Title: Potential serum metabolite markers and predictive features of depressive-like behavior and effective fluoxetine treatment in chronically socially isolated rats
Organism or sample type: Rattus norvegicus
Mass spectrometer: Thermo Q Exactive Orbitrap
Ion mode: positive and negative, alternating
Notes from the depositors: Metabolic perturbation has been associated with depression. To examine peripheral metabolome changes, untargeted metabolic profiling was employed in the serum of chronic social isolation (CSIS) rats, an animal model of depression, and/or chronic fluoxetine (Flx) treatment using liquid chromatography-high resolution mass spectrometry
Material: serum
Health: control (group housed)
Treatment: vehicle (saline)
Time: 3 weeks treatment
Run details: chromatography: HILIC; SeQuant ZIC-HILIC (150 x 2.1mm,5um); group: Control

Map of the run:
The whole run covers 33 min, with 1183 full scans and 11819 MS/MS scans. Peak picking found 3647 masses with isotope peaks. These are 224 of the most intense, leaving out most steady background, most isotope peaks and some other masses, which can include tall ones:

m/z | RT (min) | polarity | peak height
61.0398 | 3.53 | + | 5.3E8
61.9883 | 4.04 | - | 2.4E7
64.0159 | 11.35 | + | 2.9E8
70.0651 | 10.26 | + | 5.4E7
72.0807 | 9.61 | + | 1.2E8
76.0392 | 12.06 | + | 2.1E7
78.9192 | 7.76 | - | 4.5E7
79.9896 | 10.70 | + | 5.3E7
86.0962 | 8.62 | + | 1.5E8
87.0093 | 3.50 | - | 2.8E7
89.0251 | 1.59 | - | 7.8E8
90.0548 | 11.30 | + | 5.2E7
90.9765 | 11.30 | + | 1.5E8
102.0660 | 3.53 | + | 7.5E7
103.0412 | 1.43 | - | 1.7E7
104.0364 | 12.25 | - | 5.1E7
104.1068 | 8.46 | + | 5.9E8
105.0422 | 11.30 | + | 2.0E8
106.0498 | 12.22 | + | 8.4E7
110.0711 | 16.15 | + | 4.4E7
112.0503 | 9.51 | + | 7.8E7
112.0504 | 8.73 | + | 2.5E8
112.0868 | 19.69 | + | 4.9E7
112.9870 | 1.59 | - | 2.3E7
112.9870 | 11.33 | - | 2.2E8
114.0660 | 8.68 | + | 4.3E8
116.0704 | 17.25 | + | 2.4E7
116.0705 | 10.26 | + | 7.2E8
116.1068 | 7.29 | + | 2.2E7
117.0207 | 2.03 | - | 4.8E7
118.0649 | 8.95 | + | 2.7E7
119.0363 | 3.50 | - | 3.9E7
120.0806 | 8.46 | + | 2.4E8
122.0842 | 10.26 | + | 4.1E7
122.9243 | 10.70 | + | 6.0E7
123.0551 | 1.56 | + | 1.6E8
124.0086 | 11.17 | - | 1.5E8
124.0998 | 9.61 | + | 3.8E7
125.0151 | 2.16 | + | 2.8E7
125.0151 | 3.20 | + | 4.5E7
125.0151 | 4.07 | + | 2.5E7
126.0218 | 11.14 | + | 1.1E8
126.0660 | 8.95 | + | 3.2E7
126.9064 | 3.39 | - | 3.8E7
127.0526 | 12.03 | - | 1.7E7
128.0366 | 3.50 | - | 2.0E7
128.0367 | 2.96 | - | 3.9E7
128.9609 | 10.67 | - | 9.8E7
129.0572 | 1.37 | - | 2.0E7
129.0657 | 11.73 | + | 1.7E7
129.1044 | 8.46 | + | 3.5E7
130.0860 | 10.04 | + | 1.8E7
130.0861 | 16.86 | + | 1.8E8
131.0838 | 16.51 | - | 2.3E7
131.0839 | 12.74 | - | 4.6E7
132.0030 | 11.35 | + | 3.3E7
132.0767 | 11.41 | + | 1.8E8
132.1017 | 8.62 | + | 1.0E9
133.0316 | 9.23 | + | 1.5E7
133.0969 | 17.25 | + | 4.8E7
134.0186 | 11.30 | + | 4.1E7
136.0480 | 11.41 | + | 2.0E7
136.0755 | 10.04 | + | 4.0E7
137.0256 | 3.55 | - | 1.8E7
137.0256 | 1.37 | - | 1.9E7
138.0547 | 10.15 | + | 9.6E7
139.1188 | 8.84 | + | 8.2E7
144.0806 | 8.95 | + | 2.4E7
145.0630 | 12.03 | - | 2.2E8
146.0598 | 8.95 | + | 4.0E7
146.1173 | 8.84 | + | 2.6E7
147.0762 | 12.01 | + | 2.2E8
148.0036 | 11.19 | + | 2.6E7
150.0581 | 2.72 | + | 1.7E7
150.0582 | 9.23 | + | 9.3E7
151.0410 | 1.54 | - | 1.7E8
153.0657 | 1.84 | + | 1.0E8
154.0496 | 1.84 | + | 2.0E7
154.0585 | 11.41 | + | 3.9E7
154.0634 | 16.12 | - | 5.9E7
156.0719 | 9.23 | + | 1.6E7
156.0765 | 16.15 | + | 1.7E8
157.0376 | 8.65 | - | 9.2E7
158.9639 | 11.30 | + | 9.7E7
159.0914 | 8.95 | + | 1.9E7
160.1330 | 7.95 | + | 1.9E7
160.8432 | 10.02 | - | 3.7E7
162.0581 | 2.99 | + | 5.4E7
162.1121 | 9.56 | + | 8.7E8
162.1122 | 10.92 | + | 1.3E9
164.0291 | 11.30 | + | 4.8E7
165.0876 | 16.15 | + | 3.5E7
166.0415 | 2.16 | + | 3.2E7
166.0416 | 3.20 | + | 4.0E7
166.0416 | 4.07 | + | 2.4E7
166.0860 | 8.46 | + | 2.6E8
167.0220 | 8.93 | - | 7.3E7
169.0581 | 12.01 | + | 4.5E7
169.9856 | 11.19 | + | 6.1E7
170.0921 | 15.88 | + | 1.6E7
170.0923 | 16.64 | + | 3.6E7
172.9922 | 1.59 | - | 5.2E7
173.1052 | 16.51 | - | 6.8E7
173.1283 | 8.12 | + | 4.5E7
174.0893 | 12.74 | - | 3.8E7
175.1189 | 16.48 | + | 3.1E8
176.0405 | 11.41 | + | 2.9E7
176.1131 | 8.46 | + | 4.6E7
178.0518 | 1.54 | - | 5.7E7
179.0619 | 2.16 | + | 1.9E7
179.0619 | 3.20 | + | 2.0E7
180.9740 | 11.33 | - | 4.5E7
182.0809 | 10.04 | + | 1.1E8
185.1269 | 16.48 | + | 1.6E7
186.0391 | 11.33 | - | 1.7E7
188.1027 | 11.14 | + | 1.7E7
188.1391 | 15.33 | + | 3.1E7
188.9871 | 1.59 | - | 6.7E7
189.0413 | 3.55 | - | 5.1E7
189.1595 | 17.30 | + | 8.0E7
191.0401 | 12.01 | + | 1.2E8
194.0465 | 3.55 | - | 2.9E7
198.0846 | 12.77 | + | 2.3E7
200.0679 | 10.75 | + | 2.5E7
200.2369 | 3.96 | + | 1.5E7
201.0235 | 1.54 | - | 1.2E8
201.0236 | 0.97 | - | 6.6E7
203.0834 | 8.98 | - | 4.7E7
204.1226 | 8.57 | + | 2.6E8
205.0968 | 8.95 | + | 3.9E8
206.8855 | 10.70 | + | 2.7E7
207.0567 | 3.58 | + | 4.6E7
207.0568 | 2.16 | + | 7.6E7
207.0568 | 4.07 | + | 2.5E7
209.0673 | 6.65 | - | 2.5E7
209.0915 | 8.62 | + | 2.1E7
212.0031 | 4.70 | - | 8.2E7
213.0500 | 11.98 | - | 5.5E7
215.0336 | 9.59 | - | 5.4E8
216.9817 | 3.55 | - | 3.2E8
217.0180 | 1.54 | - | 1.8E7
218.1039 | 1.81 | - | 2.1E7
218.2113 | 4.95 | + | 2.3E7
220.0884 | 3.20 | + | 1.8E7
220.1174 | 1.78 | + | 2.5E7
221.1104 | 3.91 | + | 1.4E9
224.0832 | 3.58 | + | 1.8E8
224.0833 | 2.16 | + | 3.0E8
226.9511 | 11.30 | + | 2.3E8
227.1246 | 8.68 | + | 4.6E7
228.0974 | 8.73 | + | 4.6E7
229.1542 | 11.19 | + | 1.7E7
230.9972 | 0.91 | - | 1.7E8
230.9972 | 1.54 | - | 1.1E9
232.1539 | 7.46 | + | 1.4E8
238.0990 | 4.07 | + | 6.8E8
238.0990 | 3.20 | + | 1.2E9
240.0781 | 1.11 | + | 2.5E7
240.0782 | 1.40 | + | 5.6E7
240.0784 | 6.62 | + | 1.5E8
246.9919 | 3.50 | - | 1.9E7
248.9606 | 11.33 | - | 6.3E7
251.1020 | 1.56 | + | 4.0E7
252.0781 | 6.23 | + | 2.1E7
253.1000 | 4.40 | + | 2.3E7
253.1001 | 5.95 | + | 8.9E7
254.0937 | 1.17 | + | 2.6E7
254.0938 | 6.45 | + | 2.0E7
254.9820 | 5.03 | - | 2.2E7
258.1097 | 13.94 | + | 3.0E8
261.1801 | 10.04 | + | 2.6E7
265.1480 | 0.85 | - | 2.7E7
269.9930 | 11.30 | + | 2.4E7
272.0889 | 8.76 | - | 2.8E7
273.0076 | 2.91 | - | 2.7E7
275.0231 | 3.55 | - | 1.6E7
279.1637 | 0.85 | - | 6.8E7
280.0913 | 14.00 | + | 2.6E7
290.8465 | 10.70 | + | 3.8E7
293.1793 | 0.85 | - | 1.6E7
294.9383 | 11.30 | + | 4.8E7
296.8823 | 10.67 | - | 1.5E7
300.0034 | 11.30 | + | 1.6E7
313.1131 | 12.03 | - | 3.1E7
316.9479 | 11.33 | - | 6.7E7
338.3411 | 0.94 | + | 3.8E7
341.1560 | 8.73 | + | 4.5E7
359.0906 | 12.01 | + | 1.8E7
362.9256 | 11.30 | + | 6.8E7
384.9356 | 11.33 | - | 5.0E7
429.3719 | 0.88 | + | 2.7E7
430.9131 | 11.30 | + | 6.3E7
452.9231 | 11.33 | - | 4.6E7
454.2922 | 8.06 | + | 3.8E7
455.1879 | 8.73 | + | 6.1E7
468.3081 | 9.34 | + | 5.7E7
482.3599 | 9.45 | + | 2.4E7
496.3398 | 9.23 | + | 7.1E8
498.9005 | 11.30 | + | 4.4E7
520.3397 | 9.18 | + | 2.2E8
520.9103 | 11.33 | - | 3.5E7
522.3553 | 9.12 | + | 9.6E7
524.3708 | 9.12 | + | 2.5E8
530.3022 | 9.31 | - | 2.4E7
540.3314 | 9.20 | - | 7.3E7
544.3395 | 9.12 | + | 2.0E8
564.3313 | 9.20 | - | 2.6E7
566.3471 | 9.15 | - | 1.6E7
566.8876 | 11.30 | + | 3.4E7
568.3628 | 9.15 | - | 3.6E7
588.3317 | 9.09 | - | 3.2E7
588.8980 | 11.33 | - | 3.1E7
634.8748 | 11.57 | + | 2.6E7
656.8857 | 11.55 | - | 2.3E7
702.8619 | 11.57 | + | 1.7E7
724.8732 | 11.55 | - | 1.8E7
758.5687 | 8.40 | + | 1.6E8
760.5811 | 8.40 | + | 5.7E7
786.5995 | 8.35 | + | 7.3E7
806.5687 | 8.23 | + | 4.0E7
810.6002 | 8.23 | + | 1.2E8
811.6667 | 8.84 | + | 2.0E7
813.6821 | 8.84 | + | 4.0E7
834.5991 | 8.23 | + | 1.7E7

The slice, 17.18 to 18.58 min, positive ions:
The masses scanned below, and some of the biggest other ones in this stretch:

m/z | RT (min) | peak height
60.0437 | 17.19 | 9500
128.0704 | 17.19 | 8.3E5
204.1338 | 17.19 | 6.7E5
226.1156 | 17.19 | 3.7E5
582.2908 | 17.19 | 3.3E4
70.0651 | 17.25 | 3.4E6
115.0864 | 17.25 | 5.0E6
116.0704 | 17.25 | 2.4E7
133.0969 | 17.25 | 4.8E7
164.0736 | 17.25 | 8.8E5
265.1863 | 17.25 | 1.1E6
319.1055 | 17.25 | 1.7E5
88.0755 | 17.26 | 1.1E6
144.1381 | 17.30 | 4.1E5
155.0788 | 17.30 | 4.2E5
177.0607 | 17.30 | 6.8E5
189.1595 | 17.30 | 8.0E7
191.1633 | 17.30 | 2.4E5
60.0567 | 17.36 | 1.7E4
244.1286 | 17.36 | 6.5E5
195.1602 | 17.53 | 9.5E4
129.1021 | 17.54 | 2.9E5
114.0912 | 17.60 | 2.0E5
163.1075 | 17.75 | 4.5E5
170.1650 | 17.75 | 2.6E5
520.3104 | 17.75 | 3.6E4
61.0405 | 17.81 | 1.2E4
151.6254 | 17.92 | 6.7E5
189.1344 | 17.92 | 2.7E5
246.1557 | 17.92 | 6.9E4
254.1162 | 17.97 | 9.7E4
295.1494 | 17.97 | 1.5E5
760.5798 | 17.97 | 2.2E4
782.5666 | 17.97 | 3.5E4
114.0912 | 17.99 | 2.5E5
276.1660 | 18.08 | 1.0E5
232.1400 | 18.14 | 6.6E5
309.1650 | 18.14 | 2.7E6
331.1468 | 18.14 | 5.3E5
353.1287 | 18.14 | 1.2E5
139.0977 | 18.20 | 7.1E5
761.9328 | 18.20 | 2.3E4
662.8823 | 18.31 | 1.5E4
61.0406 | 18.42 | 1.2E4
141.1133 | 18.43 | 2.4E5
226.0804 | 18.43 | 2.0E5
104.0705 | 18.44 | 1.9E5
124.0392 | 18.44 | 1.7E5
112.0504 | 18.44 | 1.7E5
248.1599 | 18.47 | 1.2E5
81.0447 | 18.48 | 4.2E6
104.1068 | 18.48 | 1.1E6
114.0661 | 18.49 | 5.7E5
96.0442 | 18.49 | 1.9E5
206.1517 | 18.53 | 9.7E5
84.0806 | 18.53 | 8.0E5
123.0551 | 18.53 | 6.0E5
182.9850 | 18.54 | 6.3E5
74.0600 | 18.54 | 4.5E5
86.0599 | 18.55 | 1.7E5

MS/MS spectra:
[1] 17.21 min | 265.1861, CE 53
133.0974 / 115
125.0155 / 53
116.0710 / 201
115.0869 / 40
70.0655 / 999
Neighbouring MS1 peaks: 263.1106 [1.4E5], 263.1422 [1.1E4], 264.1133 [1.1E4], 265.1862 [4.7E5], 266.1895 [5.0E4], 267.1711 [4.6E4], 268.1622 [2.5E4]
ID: Ion formula C10H25N4O4+; adduct and structure open. Class: Carboxylic acids and derivatives.

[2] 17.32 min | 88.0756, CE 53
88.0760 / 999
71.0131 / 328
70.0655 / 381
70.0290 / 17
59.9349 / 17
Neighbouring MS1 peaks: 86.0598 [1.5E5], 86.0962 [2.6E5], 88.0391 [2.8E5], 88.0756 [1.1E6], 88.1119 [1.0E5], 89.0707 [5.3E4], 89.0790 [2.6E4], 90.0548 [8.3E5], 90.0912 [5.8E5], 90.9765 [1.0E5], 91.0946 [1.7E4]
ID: Ion C4H10NO+, likely [M+H]+ of C4H9NO; structure open.
Possible structures for C4H9NO [M+H]+ (probability): 2-(1-Aziridinyl)ethanol, OCCN1CC1 17%; pyrrolidin-3-ol, OC1CCNC1 6%; Morpholine, C1COCCN1 6%; 3-aminobutan-2-one, CC(=O)C(C)N 4%; something else 67%

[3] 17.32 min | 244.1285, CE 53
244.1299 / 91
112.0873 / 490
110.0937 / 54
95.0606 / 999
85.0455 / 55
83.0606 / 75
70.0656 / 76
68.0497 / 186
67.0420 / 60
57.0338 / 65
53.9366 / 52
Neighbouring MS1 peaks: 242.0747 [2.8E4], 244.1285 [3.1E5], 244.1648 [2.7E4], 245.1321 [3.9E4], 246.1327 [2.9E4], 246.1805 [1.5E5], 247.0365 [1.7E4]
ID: Ion C10H18N3O4+, likely [M+H]+ of C10H17N3O4; structure open.

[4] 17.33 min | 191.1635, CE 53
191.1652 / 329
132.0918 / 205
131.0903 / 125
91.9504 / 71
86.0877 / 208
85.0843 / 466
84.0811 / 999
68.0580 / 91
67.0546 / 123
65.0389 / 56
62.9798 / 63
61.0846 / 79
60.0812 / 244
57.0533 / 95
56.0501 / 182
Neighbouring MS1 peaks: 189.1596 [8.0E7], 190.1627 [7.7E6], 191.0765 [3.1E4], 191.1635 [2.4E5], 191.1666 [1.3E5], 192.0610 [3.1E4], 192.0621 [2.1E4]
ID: Losses from the precursor: C3H9N to 132.0918. No formula scored well. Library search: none.

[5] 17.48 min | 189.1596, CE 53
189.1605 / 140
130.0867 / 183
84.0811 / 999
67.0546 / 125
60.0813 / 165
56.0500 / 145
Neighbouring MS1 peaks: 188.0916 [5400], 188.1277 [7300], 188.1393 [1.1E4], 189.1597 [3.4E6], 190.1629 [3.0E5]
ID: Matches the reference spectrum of Nepsilon,nepsilon,nepsilon-trimethyllysine. Formula C9H20N2O2, ion [M+H]+, structure C[N+](C)(C)CCCCC(N)C(=O)[O-]. Class: Organic acids and derivatives / Carboxylic acids and derivatives.

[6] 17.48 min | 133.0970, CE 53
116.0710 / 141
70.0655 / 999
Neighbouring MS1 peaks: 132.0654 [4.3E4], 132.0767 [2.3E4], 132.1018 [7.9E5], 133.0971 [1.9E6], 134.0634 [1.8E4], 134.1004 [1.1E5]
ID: Losses from the precursor: NH3 to 116.0710. [M+H]+ of C5H12N2O2, probably Ornithine, NCCCC(N)C(=O)O. Class: Carboxylic acids and derivatives.
Possible structures for C5H12N2O2 [M+H]+ (probability): Ornithine, NCCCC(N)C(=O)O 83%; something else 17%

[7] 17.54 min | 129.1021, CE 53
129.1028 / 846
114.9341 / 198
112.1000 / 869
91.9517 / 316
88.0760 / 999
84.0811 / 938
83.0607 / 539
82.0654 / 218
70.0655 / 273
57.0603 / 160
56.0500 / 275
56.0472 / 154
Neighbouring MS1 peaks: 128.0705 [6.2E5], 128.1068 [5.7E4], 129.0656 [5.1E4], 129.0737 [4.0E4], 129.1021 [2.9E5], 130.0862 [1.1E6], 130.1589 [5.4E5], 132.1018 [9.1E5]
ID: Ion formula C6H13N2O+; adduct and structure open.

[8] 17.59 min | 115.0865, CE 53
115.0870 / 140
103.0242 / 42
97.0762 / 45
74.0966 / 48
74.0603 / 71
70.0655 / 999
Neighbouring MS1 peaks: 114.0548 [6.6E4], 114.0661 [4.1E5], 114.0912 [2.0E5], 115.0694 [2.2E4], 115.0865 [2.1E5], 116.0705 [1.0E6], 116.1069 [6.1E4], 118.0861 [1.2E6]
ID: Elutes with scan 6, and together they fit one molecule, C5H12N2O2, as [M+H]+ there and [M+H-H2O]+ here. That would make the ion C5H11N2O+.
Possible structures (probability): prolinamide, NC(=O)C1CCCN1 as [M+H]+ 21%; Ornithine, NCCCC(N)C(=O)O as [M+H-H2O]+ 11%; 3-aminopiperidin-2-one, NC1CCCNC1=O as [M+H]+ 9%; something else 59%

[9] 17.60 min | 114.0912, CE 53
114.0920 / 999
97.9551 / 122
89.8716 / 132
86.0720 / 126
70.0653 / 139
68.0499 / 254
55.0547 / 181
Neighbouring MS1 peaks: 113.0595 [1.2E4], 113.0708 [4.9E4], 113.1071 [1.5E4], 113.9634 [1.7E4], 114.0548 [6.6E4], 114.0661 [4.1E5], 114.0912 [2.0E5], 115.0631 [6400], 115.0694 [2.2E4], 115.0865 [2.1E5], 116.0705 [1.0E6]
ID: Ion formula C6H12NO+; adduct and structure open.
Possible structures for C6H11NO [M+H]+ (probability): N-(1-methoxybut-1-en-2-yl)methanimine, C=NC(=COC)CC 6%; 2-ethoxycyclobutan-1-imine, CCOC1CCC1=N 4%; something else 90%

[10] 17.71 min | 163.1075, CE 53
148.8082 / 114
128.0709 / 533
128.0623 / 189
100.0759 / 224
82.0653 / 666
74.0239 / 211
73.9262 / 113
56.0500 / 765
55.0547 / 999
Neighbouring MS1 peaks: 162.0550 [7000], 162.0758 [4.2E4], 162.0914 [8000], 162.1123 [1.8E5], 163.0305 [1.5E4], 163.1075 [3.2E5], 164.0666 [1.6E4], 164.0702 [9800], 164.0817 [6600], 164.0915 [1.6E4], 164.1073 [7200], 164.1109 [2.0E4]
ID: Level 2: 5-hydroxylysine | C6H14N2O3 | [M+H]+ | NCC(O)CCC(N)C(=O)O

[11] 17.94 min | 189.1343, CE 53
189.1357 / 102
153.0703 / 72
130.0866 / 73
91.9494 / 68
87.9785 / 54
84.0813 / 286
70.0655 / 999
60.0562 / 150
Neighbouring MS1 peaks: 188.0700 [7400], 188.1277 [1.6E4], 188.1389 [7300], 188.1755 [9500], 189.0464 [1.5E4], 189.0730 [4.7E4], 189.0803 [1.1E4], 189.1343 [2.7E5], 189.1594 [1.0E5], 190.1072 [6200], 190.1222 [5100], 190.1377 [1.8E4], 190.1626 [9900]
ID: Ion C7H17N4O2+, likely [M+H]+ of C7H16N4O2; structure open. Class: Carboxylic acids and derivatives.
Possible structures for C7H16N4O2 [M+H]+ (probability): Arginine methyl ester, COC(=O)C(N)CCCN=C(N)N 22%; something else 78%

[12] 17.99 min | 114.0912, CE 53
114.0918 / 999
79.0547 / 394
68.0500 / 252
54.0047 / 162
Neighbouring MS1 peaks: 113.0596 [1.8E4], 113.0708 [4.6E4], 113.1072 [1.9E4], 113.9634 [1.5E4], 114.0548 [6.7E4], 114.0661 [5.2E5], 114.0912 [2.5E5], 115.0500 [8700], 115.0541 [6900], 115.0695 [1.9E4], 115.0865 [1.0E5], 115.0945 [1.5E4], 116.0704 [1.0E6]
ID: Ion formula C6H12NO+; adduct and structure open.
Possible structures for C6H11NO [M+H]+ (probability): 8-oxa-3-azabicyclo[3.2.1]octane, C1CC2CNCC1O2 8%; 2-(2,5-dihydro-1H-pyrrol-2-yl)ethanol, OCCC1C=CCN1 6%; 4-aminobicyclo[2.2.0]hexan-2-ol, NC12CCC1C(O)C2 6%; something else 80%

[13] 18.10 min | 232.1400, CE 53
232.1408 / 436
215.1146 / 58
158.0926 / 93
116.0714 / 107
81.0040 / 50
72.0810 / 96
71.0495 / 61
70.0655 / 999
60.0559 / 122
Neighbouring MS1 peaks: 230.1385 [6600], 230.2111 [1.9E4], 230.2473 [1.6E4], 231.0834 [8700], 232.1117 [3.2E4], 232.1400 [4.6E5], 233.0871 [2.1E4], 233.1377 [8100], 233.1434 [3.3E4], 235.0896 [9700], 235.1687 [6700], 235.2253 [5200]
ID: Ion C8H18N5O3+, likely [M+H]+ of C8H17N5O3; structure open. Class: Carboxylic acids and derivatives.

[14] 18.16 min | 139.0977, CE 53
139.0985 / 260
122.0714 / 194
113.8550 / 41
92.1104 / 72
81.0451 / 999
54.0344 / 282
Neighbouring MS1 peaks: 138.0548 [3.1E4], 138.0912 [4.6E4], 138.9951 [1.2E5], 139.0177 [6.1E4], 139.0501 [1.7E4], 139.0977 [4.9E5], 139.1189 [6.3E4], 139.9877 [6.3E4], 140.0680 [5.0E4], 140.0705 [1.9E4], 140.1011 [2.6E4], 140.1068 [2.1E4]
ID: Ion formula C6H11N4+; adduct and structure open. Class: Diazines.

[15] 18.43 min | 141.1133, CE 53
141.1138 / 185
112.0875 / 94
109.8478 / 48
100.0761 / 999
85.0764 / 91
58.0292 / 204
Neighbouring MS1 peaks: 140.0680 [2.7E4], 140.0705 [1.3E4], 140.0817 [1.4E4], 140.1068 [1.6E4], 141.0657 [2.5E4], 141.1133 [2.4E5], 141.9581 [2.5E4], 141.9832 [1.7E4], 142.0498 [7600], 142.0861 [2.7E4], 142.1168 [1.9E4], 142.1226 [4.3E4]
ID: Ion formula C6H13N4+; adduct and structure open. Much of the strong signal is not assigned to this ion.

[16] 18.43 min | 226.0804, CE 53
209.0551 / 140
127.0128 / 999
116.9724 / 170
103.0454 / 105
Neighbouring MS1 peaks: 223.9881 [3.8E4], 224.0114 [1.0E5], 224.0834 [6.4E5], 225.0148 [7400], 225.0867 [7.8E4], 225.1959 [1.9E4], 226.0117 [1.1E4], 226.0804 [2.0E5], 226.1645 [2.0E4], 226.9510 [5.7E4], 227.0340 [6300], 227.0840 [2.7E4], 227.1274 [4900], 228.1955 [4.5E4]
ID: Losses from the precursor: NH3 to 209.0551. Ion formula C12H15ClNO+; adduct and structure open. What was isolated is the M+2 isotope of that ion.

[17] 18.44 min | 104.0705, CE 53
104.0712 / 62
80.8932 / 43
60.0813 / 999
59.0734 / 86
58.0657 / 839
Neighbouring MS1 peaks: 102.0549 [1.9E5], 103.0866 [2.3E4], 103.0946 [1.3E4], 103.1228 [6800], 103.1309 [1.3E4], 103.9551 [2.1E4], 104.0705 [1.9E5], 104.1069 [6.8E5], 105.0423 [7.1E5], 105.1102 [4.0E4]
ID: Losses from the precursor: CO2 to 60.0813, CH2O2 to 58.0657. Ion C4H10NO2+, likely [M+H]+ of C4H9NO2; structure open. The spectrum may be mixed.

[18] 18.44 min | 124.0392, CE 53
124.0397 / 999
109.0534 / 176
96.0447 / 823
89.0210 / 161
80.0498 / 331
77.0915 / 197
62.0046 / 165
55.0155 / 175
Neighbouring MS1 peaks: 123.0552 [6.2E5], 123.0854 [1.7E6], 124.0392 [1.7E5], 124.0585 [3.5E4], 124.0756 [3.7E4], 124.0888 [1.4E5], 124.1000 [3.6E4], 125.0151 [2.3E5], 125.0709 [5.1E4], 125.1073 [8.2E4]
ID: Losses from the precursor: CO to 96.0447, CO2 to 80.0498. Tentatively nicotinic acid, O=C(O)c1cccnc1 (C6H5NO2, [M+H]+). Class: Pyridines and derivatives. The spectrum may be mixed.
Possible structures for C6H5NO2 [M+H]+ (probability): nicotinic acid, O=C(O)c1cccnc1 56%; Isonicotinic acid, O=C(O)c1ccncc1 13%; something else 31%

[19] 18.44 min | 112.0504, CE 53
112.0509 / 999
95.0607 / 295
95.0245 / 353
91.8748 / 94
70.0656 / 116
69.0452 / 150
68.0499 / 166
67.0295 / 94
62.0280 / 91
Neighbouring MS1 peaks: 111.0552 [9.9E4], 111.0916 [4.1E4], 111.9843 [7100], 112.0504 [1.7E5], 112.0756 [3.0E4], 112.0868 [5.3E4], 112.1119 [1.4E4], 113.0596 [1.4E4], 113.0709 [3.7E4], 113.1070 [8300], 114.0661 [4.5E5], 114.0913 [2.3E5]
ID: Losses from the precursor: NH3 to 95.0245, HNCO to 69.0452, CH3NO to 67.0295. Ion C4H6N3O+, likely [M+H]+ of C4H5N3O; structure open.

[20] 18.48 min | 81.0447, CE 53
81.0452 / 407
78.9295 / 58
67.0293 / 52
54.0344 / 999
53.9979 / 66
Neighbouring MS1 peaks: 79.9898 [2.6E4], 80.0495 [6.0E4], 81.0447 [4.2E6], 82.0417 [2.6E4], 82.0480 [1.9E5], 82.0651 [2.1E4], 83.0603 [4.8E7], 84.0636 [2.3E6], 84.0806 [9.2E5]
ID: Losses from the precursor: HCN to 54.0344. Ion C4H5N2+, likely [M+H]+ of C4H4N2; structure open.
Possible structures for C4H4N2 [M+H]+ (probability): Pyrimidine, c1cncnc1 29%; Pyridazine, c1ccnnc1 7%; Pyrazine, c1cnccn1 7%; something else 57%

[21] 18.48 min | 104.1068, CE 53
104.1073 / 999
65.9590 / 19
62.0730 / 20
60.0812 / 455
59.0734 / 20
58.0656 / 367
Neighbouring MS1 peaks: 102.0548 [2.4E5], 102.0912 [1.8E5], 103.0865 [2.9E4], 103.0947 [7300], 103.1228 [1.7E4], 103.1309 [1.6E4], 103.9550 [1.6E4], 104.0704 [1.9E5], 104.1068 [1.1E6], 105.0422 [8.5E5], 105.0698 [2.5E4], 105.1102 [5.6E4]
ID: Losses from the precursor: C2H6O to 58.0656. Tentatively Choline, C[N+](C)(C)CCO (C5H14NO, [M]+). Class: Organonitrogen compounds.
Possible structures for C5H14NO [M]+ (probability): Choline, C[N+](C)(C)CCO 59%; something else 41%

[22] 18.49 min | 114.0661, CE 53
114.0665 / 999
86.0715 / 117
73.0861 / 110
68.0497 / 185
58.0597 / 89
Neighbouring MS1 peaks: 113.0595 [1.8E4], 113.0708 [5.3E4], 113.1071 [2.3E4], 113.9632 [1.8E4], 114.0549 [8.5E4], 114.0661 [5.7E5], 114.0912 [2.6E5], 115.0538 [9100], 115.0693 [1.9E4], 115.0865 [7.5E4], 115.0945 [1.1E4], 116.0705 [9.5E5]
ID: Losses from the precursor: CO to 86.0715. Ion formula C4H8N3O+; adduct and structure open.

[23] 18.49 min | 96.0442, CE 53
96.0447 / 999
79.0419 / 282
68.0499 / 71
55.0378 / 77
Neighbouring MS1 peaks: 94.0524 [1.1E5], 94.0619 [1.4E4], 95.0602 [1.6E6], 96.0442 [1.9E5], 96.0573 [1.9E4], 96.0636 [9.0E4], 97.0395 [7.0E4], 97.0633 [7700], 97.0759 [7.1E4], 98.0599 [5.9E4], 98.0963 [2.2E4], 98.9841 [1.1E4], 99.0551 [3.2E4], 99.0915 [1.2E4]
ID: Ion formula C5H6NO+; adduct and structure open. Possibly formed in the source.

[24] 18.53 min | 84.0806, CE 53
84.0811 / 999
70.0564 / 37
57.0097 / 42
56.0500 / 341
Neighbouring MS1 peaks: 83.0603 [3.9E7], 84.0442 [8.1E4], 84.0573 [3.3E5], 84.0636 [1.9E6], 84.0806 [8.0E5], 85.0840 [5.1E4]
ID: Losses from the precursor: C2H4 to 56.0500. Ion C5H10N+, likely [M+H]+ of C5H9N; structure open. The spectrum may be mixed.
Possible structures for C5H9N [M+H]+ (probability): Pentanenitrile, CCCCC#N 33%; 2-Methylbutyronitrile, CCC(C)C#N 9%; something else 58%

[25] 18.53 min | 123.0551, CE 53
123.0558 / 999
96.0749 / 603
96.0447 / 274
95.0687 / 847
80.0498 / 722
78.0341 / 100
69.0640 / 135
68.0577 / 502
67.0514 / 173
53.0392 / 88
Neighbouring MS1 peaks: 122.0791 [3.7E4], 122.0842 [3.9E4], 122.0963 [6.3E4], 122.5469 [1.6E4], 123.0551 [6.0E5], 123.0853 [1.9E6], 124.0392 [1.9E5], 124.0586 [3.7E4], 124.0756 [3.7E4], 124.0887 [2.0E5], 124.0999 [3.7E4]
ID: Losses from the precursor: HCN to 96.0447, HNCO to 80.0498. Ion formula C6H7N2O+; adduct and structure open. The spectrum may be mixed.

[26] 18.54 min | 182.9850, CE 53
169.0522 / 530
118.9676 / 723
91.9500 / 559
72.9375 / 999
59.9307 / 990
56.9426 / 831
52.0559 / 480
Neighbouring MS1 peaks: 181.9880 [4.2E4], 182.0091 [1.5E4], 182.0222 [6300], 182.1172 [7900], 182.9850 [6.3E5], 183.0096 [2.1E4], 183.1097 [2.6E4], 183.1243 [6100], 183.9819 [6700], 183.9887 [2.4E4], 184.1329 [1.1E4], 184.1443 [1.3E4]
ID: Reads as inorganic or metal-containing ion.

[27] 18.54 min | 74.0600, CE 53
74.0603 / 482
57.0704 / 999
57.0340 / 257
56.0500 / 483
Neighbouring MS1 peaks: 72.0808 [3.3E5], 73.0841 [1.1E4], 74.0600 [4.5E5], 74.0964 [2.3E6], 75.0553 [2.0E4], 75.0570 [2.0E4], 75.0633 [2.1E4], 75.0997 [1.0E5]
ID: Losses from the precursor: H2O to 56.0500. Ion C3H8NO+, likely [M+H]+ of C3H7NO; structure open. The spectrum may be mixed.

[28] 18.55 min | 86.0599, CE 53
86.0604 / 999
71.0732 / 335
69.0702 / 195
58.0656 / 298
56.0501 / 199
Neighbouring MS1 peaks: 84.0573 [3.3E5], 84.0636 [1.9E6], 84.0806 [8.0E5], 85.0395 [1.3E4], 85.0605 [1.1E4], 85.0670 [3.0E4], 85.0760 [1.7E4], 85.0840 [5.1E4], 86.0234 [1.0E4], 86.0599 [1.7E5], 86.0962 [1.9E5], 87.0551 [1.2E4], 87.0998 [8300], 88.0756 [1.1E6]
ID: Losses from the precursor: CO to 58.0656, CH2O to 56.0501. Ion C4H8NO+, likely [M+H]+ of C4H7NO; structure open. The spectrum may be mixed.

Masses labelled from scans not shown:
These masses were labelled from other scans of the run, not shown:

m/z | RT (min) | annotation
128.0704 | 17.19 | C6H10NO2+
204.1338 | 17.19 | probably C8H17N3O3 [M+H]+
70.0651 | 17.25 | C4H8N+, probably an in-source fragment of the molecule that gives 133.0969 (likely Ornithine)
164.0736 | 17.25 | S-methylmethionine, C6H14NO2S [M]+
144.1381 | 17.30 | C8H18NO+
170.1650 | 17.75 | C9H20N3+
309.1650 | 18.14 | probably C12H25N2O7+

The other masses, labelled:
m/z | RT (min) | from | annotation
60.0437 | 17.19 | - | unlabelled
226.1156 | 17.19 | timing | probably [M+Na]+ of the molecule that gives 204.1338 (C8H17N3O3)
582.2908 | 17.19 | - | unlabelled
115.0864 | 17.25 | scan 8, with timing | probably [M+H-H2O]+ of the molecule that gives 133.0969 (likely Ornithine)
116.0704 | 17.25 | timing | probably [M+H-NH3]+ of the molecule that gives 133.0969 (likely Ornithine)
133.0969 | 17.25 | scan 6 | likely Ornithine, C5H12N2O2 [M+H]+
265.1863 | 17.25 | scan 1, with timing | probably [2M+H]+ of the molecule that gives 133.0969 (likely Ornithine)
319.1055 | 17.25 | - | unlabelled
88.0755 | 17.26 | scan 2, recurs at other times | probably C4H9NO [M+H]+ (perhaps background, or a peak's tail)
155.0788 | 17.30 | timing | probably [M+Na]+ of the molecule that gives 133.0969 (likely Ornithine)
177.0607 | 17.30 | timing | probably [M+2Na-H]+ of the molecule that gives 133.0969 (likely Ornithine)
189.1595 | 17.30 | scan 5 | putatively Nepsilon,nepsilon,nepsilon-trimethyllysine, C9H20N2O2 [M+H]+
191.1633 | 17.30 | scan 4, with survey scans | probably an isotope peak of 189.1595
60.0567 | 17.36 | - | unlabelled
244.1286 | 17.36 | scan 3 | probably C10H17N3O4 [M+H]+
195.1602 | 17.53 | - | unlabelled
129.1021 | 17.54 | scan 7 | C6H13N2O+
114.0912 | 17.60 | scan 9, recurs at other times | C6H12NO+ (perhaps background, or a peak's tail)
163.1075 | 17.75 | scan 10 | putatively 5-hydroxylysine, C6H14N2O3 [M+H]+
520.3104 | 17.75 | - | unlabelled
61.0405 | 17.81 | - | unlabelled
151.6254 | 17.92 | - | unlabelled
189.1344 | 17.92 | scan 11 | probably C7H16N4O2 [M+H]+
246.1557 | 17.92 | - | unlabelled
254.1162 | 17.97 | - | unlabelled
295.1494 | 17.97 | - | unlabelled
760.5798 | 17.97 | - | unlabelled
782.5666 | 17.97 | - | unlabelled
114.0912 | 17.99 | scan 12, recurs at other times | C6H12NO+ (perhaps background, or a peak's tail)
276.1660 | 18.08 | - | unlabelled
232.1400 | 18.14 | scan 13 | probably C8H17N5O3 [M+H]+
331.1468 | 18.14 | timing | probably [M+Na]+ of the molecule that gives 309.1650 (C12H24N2O7)
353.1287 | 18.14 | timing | probably [M+2Na-H]+ of the molecule that gives 309.1650 (C12H24N2O7)
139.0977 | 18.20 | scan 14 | C6H11N4+
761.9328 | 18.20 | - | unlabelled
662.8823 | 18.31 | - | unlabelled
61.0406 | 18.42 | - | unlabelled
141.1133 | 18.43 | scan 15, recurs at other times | probably C6H13N4+ (the spectrum may be mixed) (perhaps background, or a peak's tail)
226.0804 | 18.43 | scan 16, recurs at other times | perhaps an isotope peak of C12H15ClNO+ (perhaps background, or a peak's tail)
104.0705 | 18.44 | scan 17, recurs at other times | probably C4H9NO2 [M+H]+ (the spectrum may be mixed) (perhaps background, or a peak's tail)
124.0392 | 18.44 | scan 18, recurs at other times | tentatively nicotinic acid, C6H5NO2 [M+H]+ (the spectrum may be mixed) (perhaps background, or a peak's tail)
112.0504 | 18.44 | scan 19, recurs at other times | probably C4H5N3O [M+H]+ (perhaps background, or a peak's tail)
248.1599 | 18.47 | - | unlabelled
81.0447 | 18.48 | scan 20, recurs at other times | probably C4H4N2 [M+H]+ (perhaps background, or a peak's tail)
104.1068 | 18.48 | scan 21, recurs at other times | tentatively Choline, C5H14NO [M]+ (perhaps background, or a peak's tail)
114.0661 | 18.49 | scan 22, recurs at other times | probably C4H8N3O+ (perhaps background, or a peak's tail)
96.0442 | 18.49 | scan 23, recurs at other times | C5H6NO+ (perhaps background, or a peak's tail)
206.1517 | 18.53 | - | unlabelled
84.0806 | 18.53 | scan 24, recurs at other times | probably C5H9N [M+H]+ (the spectrum may be mixed) (perhaps background, or a peak's tail)
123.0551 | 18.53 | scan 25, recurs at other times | probably C6H7N2O+ (the spectrum may be mixed) (perhaps background, or a peak's tail)
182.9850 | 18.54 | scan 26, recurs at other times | probably an inorganic or metal-containing ion (perhaps background, or a peak's tail)
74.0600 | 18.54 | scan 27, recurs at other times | probably C3H7NO [M+H]+ (the spectrum may be mixed) (perhaps background, or a peak's tail)
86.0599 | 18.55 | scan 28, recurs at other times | probably C4H7NO [M+H]+ (the spectrum may be mixed) (perhaps background, or a peak's tail)

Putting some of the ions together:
- At 17.19 min, 2 masses probably come from one molecule, C8H17N3O3: 204.1338 [M+H]+ and 226.1156 [M+Na]+.
- At 17.25 min, 7 masses probably come from one molecule, likely Ornithine (C5H12N2O2): 133.0969 [M+H]+, 155.0788 [M+Na]+, 115.0864 [M+H-H2O]+, 177.0607 [M+2Na-H]+, 265.1863 [2M+H]+, 116.0704 [M+H-NH3]+ and 70.0651 fragment.
- At 18.14 min, 3 masses probably come from one molecule, C12H24N2O7: 309.1650 [M+H]+, 331.1468 [M+Na]+ and 353.1287 [M+2Na-H]+.